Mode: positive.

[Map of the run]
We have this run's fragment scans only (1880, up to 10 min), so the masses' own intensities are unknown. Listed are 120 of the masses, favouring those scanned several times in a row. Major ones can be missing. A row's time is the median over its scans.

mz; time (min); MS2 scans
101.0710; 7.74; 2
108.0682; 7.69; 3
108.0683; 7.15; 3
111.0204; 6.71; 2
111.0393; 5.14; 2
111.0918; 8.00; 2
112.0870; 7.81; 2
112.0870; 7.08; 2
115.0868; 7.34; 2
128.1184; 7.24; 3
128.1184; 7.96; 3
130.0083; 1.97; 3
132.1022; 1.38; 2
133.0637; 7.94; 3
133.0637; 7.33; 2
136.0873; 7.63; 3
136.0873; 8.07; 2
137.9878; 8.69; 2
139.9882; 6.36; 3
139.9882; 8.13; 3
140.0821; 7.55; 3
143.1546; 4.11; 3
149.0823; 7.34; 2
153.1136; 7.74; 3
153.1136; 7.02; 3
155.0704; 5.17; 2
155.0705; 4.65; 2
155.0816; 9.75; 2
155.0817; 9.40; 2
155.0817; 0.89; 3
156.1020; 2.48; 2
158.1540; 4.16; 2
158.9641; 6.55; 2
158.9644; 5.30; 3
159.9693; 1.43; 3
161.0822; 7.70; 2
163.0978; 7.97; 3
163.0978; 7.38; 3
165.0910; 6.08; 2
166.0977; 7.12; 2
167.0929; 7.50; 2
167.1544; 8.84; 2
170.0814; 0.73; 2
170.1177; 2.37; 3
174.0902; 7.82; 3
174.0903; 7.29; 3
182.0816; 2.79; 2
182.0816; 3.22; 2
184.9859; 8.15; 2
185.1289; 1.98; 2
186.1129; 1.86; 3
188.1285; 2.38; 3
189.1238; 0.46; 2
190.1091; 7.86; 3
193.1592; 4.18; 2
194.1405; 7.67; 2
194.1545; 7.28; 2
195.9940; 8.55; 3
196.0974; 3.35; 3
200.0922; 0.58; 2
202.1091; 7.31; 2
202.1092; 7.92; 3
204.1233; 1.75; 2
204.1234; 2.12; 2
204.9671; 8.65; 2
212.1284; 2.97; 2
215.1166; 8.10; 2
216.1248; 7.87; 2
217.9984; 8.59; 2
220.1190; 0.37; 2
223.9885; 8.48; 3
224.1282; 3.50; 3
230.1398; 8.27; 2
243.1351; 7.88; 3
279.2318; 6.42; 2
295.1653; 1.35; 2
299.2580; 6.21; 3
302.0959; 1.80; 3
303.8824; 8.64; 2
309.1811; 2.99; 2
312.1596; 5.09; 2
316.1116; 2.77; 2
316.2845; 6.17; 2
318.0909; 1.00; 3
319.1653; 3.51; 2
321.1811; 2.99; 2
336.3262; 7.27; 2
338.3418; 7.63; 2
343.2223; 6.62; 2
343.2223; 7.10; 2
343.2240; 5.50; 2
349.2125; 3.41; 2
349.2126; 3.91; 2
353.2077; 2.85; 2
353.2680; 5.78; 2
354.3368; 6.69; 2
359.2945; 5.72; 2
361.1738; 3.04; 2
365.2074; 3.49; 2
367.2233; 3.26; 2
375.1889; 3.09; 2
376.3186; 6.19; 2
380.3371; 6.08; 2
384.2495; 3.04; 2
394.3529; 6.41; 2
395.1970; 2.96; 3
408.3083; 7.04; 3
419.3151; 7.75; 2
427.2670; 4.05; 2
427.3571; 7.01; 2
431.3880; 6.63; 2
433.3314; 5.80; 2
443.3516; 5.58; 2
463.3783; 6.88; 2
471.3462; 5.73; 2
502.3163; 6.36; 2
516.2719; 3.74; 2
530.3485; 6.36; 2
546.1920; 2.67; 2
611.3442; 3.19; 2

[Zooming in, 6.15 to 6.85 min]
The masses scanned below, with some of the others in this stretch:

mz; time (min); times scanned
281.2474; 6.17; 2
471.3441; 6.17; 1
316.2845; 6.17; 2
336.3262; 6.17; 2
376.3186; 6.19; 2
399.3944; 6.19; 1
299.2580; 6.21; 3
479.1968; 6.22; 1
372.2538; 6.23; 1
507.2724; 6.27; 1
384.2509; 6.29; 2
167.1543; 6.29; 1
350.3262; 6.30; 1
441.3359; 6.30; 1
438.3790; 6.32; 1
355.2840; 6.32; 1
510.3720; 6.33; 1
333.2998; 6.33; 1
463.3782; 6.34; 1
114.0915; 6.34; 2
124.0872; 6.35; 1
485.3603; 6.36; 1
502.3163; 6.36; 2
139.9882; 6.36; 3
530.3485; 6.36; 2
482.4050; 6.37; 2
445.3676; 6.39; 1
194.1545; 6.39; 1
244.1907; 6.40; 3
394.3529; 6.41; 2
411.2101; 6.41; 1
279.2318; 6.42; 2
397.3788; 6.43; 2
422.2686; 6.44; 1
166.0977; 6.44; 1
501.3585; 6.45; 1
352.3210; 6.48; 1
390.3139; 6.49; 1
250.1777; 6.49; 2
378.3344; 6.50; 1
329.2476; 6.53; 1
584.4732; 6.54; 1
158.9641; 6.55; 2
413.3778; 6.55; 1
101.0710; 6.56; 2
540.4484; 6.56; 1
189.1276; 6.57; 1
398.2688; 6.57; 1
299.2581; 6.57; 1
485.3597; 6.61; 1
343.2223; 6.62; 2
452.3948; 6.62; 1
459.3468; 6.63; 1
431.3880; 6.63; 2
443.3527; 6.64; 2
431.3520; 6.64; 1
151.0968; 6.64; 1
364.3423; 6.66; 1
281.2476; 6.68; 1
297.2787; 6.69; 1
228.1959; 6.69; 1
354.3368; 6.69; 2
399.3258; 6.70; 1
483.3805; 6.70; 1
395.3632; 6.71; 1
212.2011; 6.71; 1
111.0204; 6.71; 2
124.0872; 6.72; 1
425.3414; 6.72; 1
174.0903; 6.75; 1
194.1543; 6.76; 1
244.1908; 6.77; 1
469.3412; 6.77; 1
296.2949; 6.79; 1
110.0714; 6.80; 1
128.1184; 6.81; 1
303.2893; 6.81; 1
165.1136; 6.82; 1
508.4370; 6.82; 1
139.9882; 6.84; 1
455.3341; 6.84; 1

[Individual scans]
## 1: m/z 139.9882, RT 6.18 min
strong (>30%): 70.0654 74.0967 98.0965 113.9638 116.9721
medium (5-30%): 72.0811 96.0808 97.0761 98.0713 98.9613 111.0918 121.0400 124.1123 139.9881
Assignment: Likely inorganic or metal-containing ion. A better scan would help confirm this. Confidence 0.78.

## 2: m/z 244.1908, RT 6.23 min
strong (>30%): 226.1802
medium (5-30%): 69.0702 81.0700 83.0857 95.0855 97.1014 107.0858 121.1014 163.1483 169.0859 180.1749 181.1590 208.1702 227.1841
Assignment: Likely formula C13H25NO3 ([M+H]+, ion C13H26NO3+). Confidence 0.95. Likely class: Fatty Acyls.
Possible structures for C13H25NO3 [M+H]+ (probability):
  13-amino-13-oxotridecanoic acid, NC(=O)CCCCCCCCCCCC(=O)O (in silico) (0.21)
  not listed (0.79)
Assigned peaks:
  69.0702 = C5H9+
  81.0700 = C6H9+
  83.0857 = C6H11+
  95.0855 = C7H11+
  97.1014 = C7H13+
  107.0858 = C8H11+
  121.1014 = C9H13+
  163.1483 = C12H19+
  180.1749 = C12H22N+
  181.1590 = C12H21O+
  208.1702 = C13H22NO+
  226.1802 = C13H24NO2+

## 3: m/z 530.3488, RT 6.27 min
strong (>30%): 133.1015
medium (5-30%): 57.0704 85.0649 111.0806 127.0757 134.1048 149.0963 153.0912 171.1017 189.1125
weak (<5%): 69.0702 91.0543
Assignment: Likely formula C31H44O6 ([M+NH4]+, ion C31H48NO6+). Confidence 0.89. Likely class: Benzene and substituted derivatives.
Assigned peaks:
  57.0704 = C4H9+
  85.0649 = C5H9O+
  91.0543 = C7H7+
  111.0806 = C7H11O+
  127.0757 = C7H11O2+
  133.1015 = C10H13+
  149.0963 = C10H13O+
  153.0912 = C9H13O2+
  171.1017 = C9H15O3+
  189.1125 = C9H17O4+

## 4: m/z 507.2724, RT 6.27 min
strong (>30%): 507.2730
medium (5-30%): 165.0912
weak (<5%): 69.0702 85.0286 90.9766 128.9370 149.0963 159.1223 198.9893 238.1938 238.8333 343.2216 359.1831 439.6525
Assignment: Likely CCCc1ccc(C2OC(C(O)CO)C3OC(c4ccc(CCC)cc4)OC(CCC)C3O2)cc1 (C29H40O6, [M+Na]+). Confidence 0.75. Likely class: Benzene and substituted derivatives. Another ion of the same compound would help confirm this.
Assigned peaks:
  69.0702 = C5H9+
  85.0286 = C4H5O2+
  149.0963 = C10H13O+
  165.0912 = C10H13O2+
  359.1831 = C19H28NaO5+
  507.2730 = C29H40NaO6+ precursor

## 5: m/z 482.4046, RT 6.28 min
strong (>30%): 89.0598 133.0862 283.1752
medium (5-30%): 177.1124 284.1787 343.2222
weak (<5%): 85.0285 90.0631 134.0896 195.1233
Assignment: Likely formula C25H52O7 ([M+NH4]+, ion C25H56NO7+). Confidence 0.88. Likely class: Organooxygen compounds.
Possible structures for C25H52O7 [M+NH4]+ (probability):
  CCCCCCCCCCCCCOCCOCCOCCOCCOCCOCCO (0.27)
  CCCCCCCCCCCC(C)OCCOCCOCCOCCOCCOCCO (in silico) (0.08)
  not listed (0.65)
Assigned peaks:
  283.1752 = C12H27O7+

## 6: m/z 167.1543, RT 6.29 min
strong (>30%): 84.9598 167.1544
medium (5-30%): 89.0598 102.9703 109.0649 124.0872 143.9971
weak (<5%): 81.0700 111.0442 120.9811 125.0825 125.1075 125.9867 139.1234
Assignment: Best ion formula, uncertain: C10H19N2+. This spectrum alone may not be enough to confirm it. Some main peaks are unassigned, so the spectrum may be mixed.

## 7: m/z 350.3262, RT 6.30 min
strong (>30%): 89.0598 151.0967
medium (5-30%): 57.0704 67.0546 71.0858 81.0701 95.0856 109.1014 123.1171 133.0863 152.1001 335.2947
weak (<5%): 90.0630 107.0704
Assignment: [M+NH4]+ of C19H40O4; a weak lead is 2-[2-(2-tridecoxyethoxy)ethoxy]ethanol, CCCCCCCCCCCCCOCCOCCOCCO or something close to it. Confidence 0.51. Likely class: Organooxygen compounds.
Possible structures for C19H40O4 [M+NH4]+ (probability):
  2-[2-(2-tridecoxyethoxy)ethoxy]ethanol, CCCCCCCCCCCCCOCCOCCOCCO (0.38)
  2-[2-(2-tridecan-2-yloxyethoxy)ethoxy]ethanol, CCCCCCCCCCCC(C)OCCOCCOCCO (0.05)
  2-[2-[2-(11-methyldodecoxy)ethoxy]ethoxy]ethanol, CC(C)CCCCCCCCCCOCCOCCOCCO (0.04)
  not listed (0.53)
Assigned peaks:
  57.0704 = C4H9+
  67.0546 = C5H7+
  71.0858 = C5H11+
  81.0701 = C6H9+
  95.0856 = C7H11+
  107.0704 = C4H11O3+
  109.1014 = C8H13+
  123.1171 = C9H15+
  151.0967 = C6H15O4+

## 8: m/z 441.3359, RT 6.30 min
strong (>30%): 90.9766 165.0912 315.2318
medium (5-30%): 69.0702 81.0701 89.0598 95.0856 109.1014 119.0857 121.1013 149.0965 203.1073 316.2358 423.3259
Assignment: Tentatively Vatiquinone, CC(C)=CCCC(C)=CCCC(C)=CCCC(C)(O)CCC1=C(C)C(=O)C(C)=C(C)C1=O (C29H44O3, [M+H]+). Confidence 0.69.
Possible structures for C29H44O3 [M+H]+ (probability):
  Vatiquinone, CC(C)=CCCC(C)=CCCC(C)=CCCC(C)(O)CCC1=C(C)C(=O)C(C)=C(C)C1=O (0.69)
  13'-hydroxy-alpha-tocotrienol, CC(=CCCC(C)=CCCC(C)=CCCC1(C)CCc2c(C)c(O)c(C)c(C)c2O1)CO (0.03)
  not listed (0.28)
Assigned peaks:
  69.0702 = C5H9+
  81.0701 = C6H9+
  95.0856 = C7H11+
  109.1014 = C8H13+
  119.0857 = C9H11+
  121.1013 = C9H13+
  149.0965 = C10H13O+
  165.0912 = C10H13O2+
  203.1073 = C13H15O2+
  315.2318 = C21H31O2+
  423.3259 = C29H43O2+

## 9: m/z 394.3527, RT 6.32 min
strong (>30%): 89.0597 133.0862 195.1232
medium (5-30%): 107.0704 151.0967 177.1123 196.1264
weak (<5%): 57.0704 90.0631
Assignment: Likely formula C21H44O5 ([M+NH4]+, ion C21H48NO5+). Confidence 0.98. Likely class: Organooxygen compounds.
Possible structures for C21H44O5 [M+NH4]+ (probability):
  2-[2-[2-(2-tridecoxyethoxy)ethoxy]ethoxy]ethanol, CCCCCCCCCCCCCOCCOCCOCCOCCO (0.13)
  2-[2-[2-(2-tridecan-7-yloxyethoxy)ethoxy]ethoxy]ethanol, CCCCCCC(CCCCCC)OCCOCCOCCOCCO (0.06)
  CCCCCCCCCCCC(C)OCCOCCOCCOCCO (in silico) (0.04)
  not listed (0.77)
Assigned peaks:
  107.0704 = C4H11O3+
  151.0967 = C6H15O4+
  195.1232 = C8H19O5+

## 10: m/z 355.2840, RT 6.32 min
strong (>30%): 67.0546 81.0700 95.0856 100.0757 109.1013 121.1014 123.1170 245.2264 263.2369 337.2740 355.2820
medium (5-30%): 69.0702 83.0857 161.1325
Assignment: Neutral losses: H2O to 337.2740. Low-mass fragments fit 123.1170 C9H15+, 121.1014 C9H13+, 109.1013 C8H13+, 100.0757 C5H10NO+, 95.0856 C7H11+, 83.0857 C6H11+, 81.0700 C6H9+, 69.0702 C5H9+, 67.0546 C5H7+. No formula scored well. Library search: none.

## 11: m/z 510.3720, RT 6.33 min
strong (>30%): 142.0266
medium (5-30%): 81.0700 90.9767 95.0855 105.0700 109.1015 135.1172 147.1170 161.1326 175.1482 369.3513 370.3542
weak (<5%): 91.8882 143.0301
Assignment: Level 3: C29H52NO4P | [M+H]+ | CC(C)CCCC(C)C1CCC2C3CC=C4CC(OP(=O)(O)OCCN)CCC4(C)C3CCC12C or isomer.
Assigned peaks:
  81.0700 = C6H9+
  95.0855 = C7H11+
  105.0700 = C8H9+
  109.1015 = C8H13+
  135.1172 = C10H15+
  142.0266 = C2H9NO4P+
  147.1170 = C11H15+
  161.1326 = C12H17+
  175.1482 = C13H19+
  369.3513 = C27H45+

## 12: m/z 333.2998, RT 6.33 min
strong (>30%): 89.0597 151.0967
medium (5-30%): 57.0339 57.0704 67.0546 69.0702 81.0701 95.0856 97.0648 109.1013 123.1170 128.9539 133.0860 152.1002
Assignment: Elutes with scan 7, and together they fit one molecule, C19H40O4, as [M+NH4]+ there and [M+H]+ here. [M+H]+ of C19H40O4; probably 2-[2-(2-tridecoxyethoxy)ethoxy]ethanol, CCCCCCCCCCCCCOCCOCCOCCO or a near isomer. Confidence 0.71. Likely class: Organooxygen compounds.
Assigned peaks:
  57.0339 = C3H5O+
  57.0704 = C4H9+
  67.0546 = C5H7+
  69.0702 = C5H9+
  81.0701 = C6H9+
  95.0856 = C7H11+
  97.0648 = C6H9O+
  109.1013 = C8H13+
  123.1170 = C9H15+
  151.0967 = C6H15O4+

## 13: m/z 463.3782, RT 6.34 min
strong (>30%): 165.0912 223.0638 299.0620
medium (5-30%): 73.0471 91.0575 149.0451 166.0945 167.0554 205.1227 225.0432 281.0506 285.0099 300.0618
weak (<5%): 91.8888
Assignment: [M+H]+ of C29H50O4; a weak lead is Cc1c(C)c2c(c(C)c1O)CCC(C)(CCCC(C)CCCC(C)(O)CCCC(C)(C)O)O2 or something close to it. Some main peaks are unassigned, so the spectrum may be mixed.

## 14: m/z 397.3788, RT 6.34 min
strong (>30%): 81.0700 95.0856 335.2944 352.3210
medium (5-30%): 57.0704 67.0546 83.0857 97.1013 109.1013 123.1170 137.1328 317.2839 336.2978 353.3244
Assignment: Neutral losses: C2H7N to 352.3210. Low-mass fragments fit 137.1328 C10H17+, 123.1170 C9H15+, 109.1013 C8H13+, 97.1013 C7H13+, 95.0856 C7H11+, 83.0857 C6H11+, 81.0700 C6H9+, 67.0546 C5H7+, 57.0704 C4H9+. Ranked ion formulas (unconfirmed): C24H49N2O2+, score 0.17. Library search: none.

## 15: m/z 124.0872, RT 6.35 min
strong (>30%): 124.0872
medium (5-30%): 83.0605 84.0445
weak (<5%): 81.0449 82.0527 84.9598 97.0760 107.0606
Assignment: Best ion formula, uncertain: C6H10N3+.

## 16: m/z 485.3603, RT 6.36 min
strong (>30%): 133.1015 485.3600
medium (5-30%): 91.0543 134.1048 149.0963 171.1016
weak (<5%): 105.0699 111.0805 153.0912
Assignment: Elutes with scan 13, and the two masses fit one molecule, C29H50O4, as [M+H]+ there and [M+Na]+ here. [M+Na]+ of C29H50O4; a weak lead is Cc1c(C)c2c(c(C)c1O)CCC(C)(CCCC(C)CCCC(C)(O)CCCC(C)(C)O)O2 or something close to it. Confidence 0.51. Likely class: Prenol lipids. Another ion of the same compound would help confirm this.
Assigned peaks:
  91.0543 = C7H7+
  133.1015 = C10H13+
  149.0963 = C10H13O+
  171.1016 = C9H15O3+
  485.3600 = C29H50NaO4+ precursor

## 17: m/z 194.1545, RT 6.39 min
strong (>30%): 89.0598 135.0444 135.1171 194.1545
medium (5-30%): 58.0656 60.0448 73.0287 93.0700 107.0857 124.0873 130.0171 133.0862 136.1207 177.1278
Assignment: Best ion formula, uncertain: C12H20NO+. This spectrum alone may not be enough to confirm it. Confidence 0.72.
Assigned peaks:
  58.0656 = C3H8N+
  60.0448 = C2H6NO+
  93.0700 = C7H9+
  107.0857 = C8H11+
  135.1171 = C10H15+
  177.1278 = C12H17O+
  194.1545 = C12H20NO+ precursor

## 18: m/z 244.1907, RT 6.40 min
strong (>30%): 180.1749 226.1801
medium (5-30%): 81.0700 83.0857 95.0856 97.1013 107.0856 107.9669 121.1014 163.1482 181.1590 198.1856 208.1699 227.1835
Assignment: Likely formula C13H25NO3 ([M+H]+, ion C13H26NO3+). Confidence 0.96. Likely class: Fatty Acyls.
Possible structures for C13H25NO3 [M+H]+ (probability):
  13-amino-13-oxotridecanoic acid, NC(=O)CCCCCCCCCCCC(=O)O (in silico) (0.21)
  not listed (0.79)
Assigned peaks:
  81.0700 = C6H9+
  83.0857 = C6H11+
  95.0856 = C7H11+
  97.1013 = C7H13+
  107.0856 = C8H11+
  121.1014 = C9H13+
  163.1482 = C12H19+
  180.1749 = C12H22N+
  181.1590 = C12H21O+
  198.1856 = C12H24NO+
  208.1699 = C13H22NO+
  226.1801 = C13H24NO2+

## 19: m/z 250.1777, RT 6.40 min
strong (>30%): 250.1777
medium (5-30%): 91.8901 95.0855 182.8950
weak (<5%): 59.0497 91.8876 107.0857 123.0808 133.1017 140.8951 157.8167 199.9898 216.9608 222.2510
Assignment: Ion formula C13H25NNaO2+; adduct and structure open. Another ion of the same compound would help confirm this.

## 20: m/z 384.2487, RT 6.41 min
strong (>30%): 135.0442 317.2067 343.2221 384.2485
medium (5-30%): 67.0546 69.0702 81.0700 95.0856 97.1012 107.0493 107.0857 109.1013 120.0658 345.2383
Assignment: Low-mass fragments fit 120.0658 C4H10NO3+, 109.1013 C8H13+, 107.0857 C8H11+, 107.0493 C7H7O+, 97.1012 C7H13+, 95.0856 C7H11+, 81.0700 C6H9+, 69.0702 C5H9+, 67.0546 C5H7+. No formula scored well. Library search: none.

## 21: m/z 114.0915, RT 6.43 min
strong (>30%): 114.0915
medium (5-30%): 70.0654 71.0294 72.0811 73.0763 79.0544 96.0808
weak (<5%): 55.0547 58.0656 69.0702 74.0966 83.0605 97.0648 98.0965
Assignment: Ion formula C6H12NO+; adduct and structure open. Confidence 1.00.
Assigned peaks:
  55.0547 = C4H7+
  58.0656 = C3H8N+
  69.0702 = C5H9+
  70.0654 = C4H8N+
  72.0811 = C4H10N+
  79.0544 = C6H7+
  96.0808 = C6H10N+
  97.0648 = C6H9O+
  114.0915 = C6H12NO+ precursor

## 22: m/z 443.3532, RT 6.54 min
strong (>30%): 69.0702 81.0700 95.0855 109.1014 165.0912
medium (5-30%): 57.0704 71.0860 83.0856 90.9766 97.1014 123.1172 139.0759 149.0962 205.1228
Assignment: Ion formula C29H47O3+; adduct and structure open. Confidence 0.99.
Assigned peaks:
  57.0704 = C4H9+
  69.0702 = C5H9+
  71.0860 = C5H11+
  81.0700 = C6H9+
  83.0856 = C6H11+
  95.0855 = C7H11+
  97.1014 = C7H13+
  109.1014 = C8H13+
  123.1172 = C9H15+
  139.0759 = C8H11O2+
  149.0962 = C10H13O+
  165.0912 = C10H13O2+
  205.1228 = C13H17O2+

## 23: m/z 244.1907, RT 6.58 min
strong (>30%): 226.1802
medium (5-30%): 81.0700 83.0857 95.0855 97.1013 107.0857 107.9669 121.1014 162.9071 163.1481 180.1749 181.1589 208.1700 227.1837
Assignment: Likely formula C13H25NO3 ([M+H]+, ion C13H26NO3+). Confidence 0.97. Likely class: Fatty Acyls.
Possible structures for C13H25NO3 [M+H]+ (probability):
  13-amino-13-oxotridecanoic acid, NC(=O)CCCCCCCCCCCC(=O)O (in silico) (0.21)
  not listed (0.79)
Assigned peaks:
  81.0700 = C6H9+
  83.0857 = C6H11+
  95.0855 = C7H11+
  97.1013 = C7H13+
  107.0857 = C8H11+
  121.1014 = C9H13+
  163.1481 = C12H19+
  180.1749 = C12H22N+
  181.1589 = C12H21O+
  208.1700 = C13H22NO+
  226.1802 = C13H24NO2+

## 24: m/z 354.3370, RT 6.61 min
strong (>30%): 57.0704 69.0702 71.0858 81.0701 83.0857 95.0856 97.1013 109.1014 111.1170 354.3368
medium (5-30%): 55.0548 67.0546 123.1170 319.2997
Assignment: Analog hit: FA 22:1 amide | [M+H]+ | delta +15.9949 | +O. Likely C22H43NO2, observed as [M+H]+. The link is tentative.
Assigned peaks:
  55.0548 = C4H7+
  57.0704 = C4H9+
  67.0546 = C5H7+
  69.0702 = C5H9+
  71.0858 = C5H11+
  81.0701 = C6H9+
  83.0857 = C6H11+
  95.0856 = C7H11+
  97.1013 = C7H13+
  109.1014 = C8H13+
  111.1170 = C8H15+
  123.1170 = C9H15+
  319.2997 = C22H39O+
  354.3368 = C22H44NO2+ precursor

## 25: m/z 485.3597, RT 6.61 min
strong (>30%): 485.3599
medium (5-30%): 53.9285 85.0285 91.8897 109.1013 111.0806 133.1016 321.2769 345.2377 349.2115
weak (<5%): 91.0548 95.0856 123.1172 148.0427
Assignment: Likely formula C29H50O4 ([M+Na]+, ion C29H50NaO4+). Confidence 0.90. Likely class: Prenol lipids. Another ion of the same compound would help confirm this.
Assigned peaks:
  85.0285 = C4H5O2+
  91.0548 = C7H7+
  95.0856 = C7H11+
  109.1013 = C8H13+
  111.0806 = C7H11O+
  123.1172 = C9H15+
  133.1016 = C10H13+
  321.2769 = C19H38NaO2+
  485.3599 = C29H50NaO4+ precursor

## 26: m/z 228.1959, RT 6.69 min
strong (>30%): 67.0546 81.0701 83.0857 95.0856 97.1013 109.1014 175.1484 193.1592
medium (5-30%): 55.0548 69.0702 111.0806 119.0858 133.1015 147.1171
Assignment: Ion formula C13H26NO2+; adduct and structure open. Confidence 1.00.
Assigned peaks:
  55.0548 = C4H7+
  67.0546 = C5H7+
  69.0702 = C5H9+
  81.0701 = C6H9+
  83.0857 = C6H11+
  95.0856 = C7H11+
  97.1013 = C7H13+
  109.1014 = C8H13+
  111.0806 = C7H11O+
  119.0858 = C9H11+
  133.1015 = C10H13+
  147.1171 = C11H15+
  175.1484 = C13H19+
  193.1592 = C13H21O+

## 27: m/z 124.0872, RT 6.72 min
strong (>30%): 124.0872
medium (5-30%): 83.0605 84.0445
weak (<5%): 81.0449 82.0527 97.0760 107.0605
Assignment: Ion formula C6H10N3+; adduct and structure open. Confidence 0.96.
Assigned peaks:
  81.0449 = C4H5N2+
  83.0605 = C4H7N2+
  97.0760 = C5H9N2+
  107.0605 = C6H7N2+
  124.0872 = C6H10N3+ precursor

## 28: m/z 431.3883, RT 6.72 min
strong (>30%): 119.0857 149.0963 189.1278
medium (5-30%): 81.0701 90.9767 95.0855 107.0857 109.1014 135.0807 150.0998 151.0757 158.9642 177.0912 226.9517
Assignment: Ion formula C29H51O2+; adduct and structure open. Confidence 0.96.
Assigned peaks:
  81.0701 = C6H9+
  95.0855 = C7H11+
  107.0857 = C8H11+
  109.1014 = C8H13+
  119.0857 = C9H11+
  135.0807 = C9H11O+
  149.0963 = C10H13O+
  151.0757 = C9H11O2+
  177.0912 = C11H13O2+
  189.1278 = C13H17O+

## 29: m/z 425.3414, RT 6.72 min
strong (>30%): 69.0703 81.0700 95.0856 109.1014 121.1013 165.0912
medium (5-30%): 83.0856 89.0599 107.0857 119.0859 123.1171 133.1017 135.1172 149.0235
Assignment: [M+H]+ of C29H44O2; a weak lead is alpha-Tocotrienol, CC(C)=CCCC(C)=CCCC(C)=CCCC1(C)CCc2c(C)c(O)c(C)c(C)c2O1 or something close to it. Confidence 0.51. Likely class: Prenol lipids.
Possible structures (probability):
  alpha-Tocotrienol, CC(C)=CCCC(C)=CCCC(C)=CCCC1(C)CCc2c(C)c(O)c(C)c(C)c2O1 as [M+H]+ (0.30)
  C=C(CCC=C(C)CCC=C(C)CCC=C(C)C)CCc1c(C)c(O)c(C)c(C)c1O as [M+H]+ (0.07)
  CC(C)=CCCC(C)=CCCC(C)=CCCC(C)(O)CCc1c(C)c(O)c(C)c(C)c1O as [M+H-H2O]+ (0.05)
  C=CC(=C(C)CCC=C(C)CCCC(C)C)C1(C)CCc2c(C)c(O)c(C)c(C)c2O1 as [M+H]+ (0.04)
  CC(C)=CCCC(C)=CCCC(C)=CCCC(C)(O)CCc1c(C)c(C)c(O)c(O)c1C as [M+H-H2O]+ (0.04)
  not listed (0.50)
Assigned peaks:
  69.0703 = C5H9+
  81.0700 = C6H9+
  83.0856 = C6H11+
  95.0856 = C7H11+
  107.0857 = C8H11+
  109.1014 = C8H13+
  119.0859 = C9H11+
  121.1013 = C9H13+
  123.1171 = C9H15+
  133.1017 = C10H13+
  135.1172 = C10H15+
  165.0912 = C10H13O2+

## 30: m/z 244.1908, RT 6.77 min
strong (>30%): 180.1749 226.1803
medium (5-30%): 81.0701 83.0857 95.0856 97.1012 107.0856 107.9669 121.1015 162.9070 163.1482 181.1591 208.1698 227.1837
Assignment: Likely formula C13H25NO3 ([M+H]+, ion C13H26NO3+). Confidence 0.96.
Possible structures for C13H25NO3 [M+H]+ (probability):
  13-amino-13-oxotridecanoic acid, NC(=O)CCCCCCCCCCCC(=O)O (in silico) (0.21)
  not listed (0.79)
Assigned peaks:
  81.0701 = C6H9+
  83.0857 = C6H11+
  95.0856 = C7H11+
  97.1012 = C7H13+
  107.0856 = C8H11+
  121.1015 = C9H13+
  163.1482 = C12H19+
  180.1749 = C12H22N+
  181.1591 = C12H21O+
  208.1698 = C13H22NO+
  226.1803 = C13H24NO2+

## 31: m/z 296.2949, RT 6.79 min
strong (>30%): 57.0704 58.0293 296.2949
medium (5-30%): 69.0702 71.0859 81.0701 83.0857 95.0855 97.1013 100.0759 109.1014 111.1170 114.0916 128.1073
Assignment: A weak lead: FA 18:1 amide of methylamine, C19H37NO, [M+H]+. Confidence 0.56.
Assigned peaks:
  57.0704 = C4H9+
  58.0293 = C2H4NO+
  69.0702 = C5H9+
  71.0859 = C5H11+
  81.0701 = C6H9+
  83.0857 = C6H11+
  95.0855 = C7H11+
  97.1013 = C7H13+
  100.0759 = C5H10NO+
  109.1014 = C8H13+
  111.1170 = C8H15+
  114.0916 = C6H12NO+
  128.1073 = C7H14NO+
  296.2949 = C19H38NO+ precursor

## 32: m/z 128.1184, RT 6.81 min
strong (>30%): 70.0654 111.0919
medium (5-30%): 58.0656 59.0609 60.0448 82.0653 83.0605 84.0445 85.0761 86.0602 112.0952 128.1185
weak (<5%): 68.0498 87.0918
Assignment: Ion formula C6H14N3+; adduct and structure open. Confidence 1.00.
Possible structures for C6H13N3 [M+H]+ (probability):
  2-(2-methyl-4,5-dihydroimidazol-1-yl)ethanamine, CC1=NCCN1CCN (0.10)
  not listed (0.90)
Assigned peaks:
  58.0656 = C3H8N+
  59.0609 = C2H7N2+
  68.0498 = C4H6N+
  70.0654 = C4H8N+
  82.0653 = C5H8N+
  83.0605 = C4H7N2+
  85.0761 = C4H9N2+
  87.0918 = C4H11N2+
  111.0919 = C6H11N2+
  128.1185 = C6H14N3+ precursor

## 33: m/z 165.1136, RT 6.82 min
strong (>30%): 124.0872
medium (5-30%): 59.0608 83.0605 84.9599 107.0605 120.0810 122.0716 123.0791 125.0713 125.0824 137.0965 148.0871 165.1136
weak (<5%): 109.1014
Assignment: Ion formula C8H13N4+; adduct and structure open. Confidence 1.00.
Assigned peaks:
  59.0608 = C2H7N2+
  83.0605 = C4H7N2+
  107.0605 = C6H7N2+
  122.0716 = C6H8N3+
  124.0872 = C6H10N3+
  125.0824 = C5H9N4+
  148.0871 = C8H10N3+
  165.1136 = C8H13N4+ precursor

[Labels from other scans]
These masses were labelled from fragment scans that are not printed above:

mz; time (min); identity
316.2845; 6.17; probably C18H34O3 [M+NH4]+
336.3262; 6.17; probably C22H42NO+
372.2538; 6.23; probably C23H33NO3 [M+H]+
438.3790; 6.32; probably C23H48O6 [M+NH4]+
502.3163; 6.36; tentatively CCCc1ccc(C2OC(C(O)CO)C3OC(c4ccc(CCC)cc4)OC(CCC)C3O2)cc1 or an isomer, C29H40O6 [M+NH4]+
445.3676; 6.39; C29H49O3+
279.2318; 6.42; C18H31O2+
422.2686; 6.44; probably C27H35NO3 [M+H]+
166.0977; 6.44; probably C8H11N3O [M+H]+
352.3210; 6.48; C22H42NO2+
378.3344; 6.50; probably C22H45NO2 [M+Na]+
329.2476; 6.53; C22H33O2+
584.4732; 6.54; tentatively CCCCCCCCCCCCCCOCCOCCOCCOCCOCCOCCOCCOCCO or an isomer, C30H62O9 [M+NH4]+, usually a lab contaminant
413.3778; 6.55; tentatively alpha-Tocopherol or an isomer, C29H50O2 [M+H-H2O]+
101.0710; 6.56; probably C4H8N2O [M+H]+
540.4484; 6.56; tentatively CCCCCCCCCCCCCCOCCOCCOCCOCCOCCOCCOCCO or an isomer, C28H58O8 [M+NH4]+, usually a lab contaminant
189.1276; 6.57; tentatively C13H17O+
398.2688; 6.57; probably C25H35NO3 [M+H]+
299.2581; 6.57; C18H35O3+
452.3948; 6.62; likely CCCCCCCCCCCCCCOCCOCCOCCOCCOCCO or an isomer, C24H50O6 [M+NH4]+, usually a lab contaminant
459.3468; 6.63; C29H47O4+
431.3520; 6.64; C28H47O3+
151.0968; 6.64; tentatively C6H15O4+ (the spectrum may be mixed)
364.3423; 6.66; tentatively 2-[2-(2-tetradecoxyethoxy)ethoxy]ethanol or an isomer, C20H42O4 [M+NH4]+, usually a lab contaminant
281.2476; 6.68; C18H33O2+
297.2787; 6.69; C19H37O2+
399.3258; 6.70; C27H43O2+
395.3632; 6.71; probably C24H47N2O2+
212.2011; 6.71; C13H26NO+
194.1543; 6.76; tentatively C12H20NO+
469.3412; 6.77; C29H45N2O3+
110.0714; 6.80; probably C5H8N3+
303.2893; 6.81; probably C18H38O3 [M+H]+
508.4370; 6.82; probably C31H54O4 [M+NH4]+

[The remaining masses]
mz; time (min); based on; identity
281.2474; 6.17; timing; probably [M+H-H2O]+ of the molecule that gives 316.2845 (C18H34O3)
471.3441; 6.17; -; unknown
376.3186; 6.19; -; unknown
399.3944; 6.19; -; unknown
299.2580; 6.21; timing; probably [M+H]+ of the molecule that gives 316.2845 (C18H34O3)
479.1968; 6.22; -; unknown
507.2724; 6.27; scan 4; likely CCCc1ccc(C2OC(C(O)CO)C3OC(c4ccc(CCC)cc4)OC(CCC)C3O2)cc1, C29H40O6 [M+Na]+
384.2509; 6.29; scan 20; unknown
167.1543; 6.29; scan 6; tentatively C10H19N2+ (the spectrum may be mixed)
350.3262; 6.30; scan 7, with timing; probably [M+NH4]+ of the molecule that gives 333.2998 (likely 2-[2-(2-tridecoxyethoxy)ethoxy]ethanol or an isomer), usually a lab contaminant
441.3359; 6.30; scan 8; tentatively Vatiquinone, C29H44O3 [M+H]+
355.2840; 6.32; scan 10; unknown
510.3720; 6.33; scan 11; tentatively CC(C)CCCC(C)C1CCC2C3CC=C4CC(OP(=O)(O)OCCN)CCC4(C)C3CCC12C or an isomer, C29H52NO4P [M+H]+
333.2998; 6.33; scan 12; likely 2-[2-(2-tridecoxyethoxy)ethoxy]ethanol or an isomer, C19H40O4 [M+H]+, usually a lab contaminant
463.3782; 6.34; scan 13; tentatively Cc1c(C)c2c(c(C)c1O)CCC(C)(CCCC(C)CCCC(C)(O)CCCC(C)(C)O)O2 or an isomer, C29H50O4 [M+H]+ (the spectrum may be mixed)
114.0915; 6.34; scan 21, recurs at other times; C6H12NO+ (perhaps background, or a peak's tail)
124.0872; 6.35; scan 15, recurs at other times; tentatively C6H10N3+ (perhaps background, or a peak's tail)
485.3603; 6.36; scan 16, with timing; probably [M+Na]+ of the molecule that gives 463.3782 (C29H50O4)
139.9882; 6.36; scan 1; probably an inorganic or metal-containing ion
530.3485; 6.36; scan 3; probably C31H44O6 [M+NH4]+
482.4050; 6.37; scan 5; probably C25H52O7 [M+NH4]+
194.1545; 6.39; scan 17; tentatively C12H20NO+
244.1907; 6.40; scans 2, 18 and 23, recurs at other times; probably C13H25NO3 [M+H]+ (perhaps background, or a peak's tail)
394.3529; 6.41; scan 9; probably C21H44O5 [M+NH4]+
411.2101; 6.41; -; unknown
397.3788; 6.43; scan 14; unknown
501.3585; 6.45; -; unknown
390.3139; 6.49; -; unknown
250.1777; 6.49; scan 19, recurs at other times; probably C13H25NNaO2+ (perhaps background, or a peak's tail)
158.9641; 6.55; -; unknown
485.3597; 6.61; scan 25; probably C29H50O4 [M+Na]+
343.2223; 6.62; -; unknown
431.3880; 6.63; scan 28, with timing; probably [M+H]+ of the molecule that gives 413.3778 (tentatively alpha-Tocopherol or an isomer)
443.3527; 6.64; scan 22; C29H47O3+
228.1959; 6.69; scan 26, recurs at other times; C13H26NO2+ (perhaps background, or a peak's tail)
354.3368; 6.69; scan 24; probably C22H43NO2 [M+H]+
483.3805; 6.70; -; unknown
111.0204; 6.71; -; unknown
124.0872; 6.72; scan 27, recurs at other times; C6H10N3+ (perhaps background, or a peak's tail)
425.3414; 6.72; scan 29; tentatively alpha-Tocotrienol or an isomer, C29H44O2 [M+H]+
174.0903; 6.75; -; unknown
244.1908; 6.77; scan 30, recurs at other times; probably C13H25NO3 [M+H]+ (perhaps background, or a peak's tail)
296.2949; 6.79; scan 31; tentatively FA 18:1 amide of methylamine, C19H37NO [M+H]+
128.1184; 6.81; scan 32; C6H14N3+
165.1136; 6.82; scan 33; C8H13N4+
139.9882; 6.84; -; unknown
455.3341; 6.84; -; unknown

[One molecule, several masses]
- At 6.17 min, 3 masses probably come from one molecule, C18H34O3: 316.2845 [M+NH4]+, 299.2580 [M+H]+ and 281.2474 [M+H-H2O]+.
- At 6.33 min, 2 masses probably come from one molecule, likely 2-[2-(2-tridecoxyethoxy)ethoxy]ethanol or an isomer (C19H40O4), usually a lab contaminant: 333.2998 [M+H]+ and 350.3262 [M+NH4]+.
- At 6.34 min, 2 masses probably come from one molecule, tentatively Cc1c(C)c2c(c(C)c1O)CCC(C)(CCCC(C)CCCC(C)(O)CCCC(C)(C)O)O2 or an isomer (C29H50O4): 463.3782 [M+H]+ and 485.3603 [M+Na]+.
- At 6.55 min, 2 masses probably come from one molecule, tentatively alpha-Tocopherol or an isomer (C29H50O2): 413.3778 [M+H-H2O]+ and 431.3880 [M+H]+.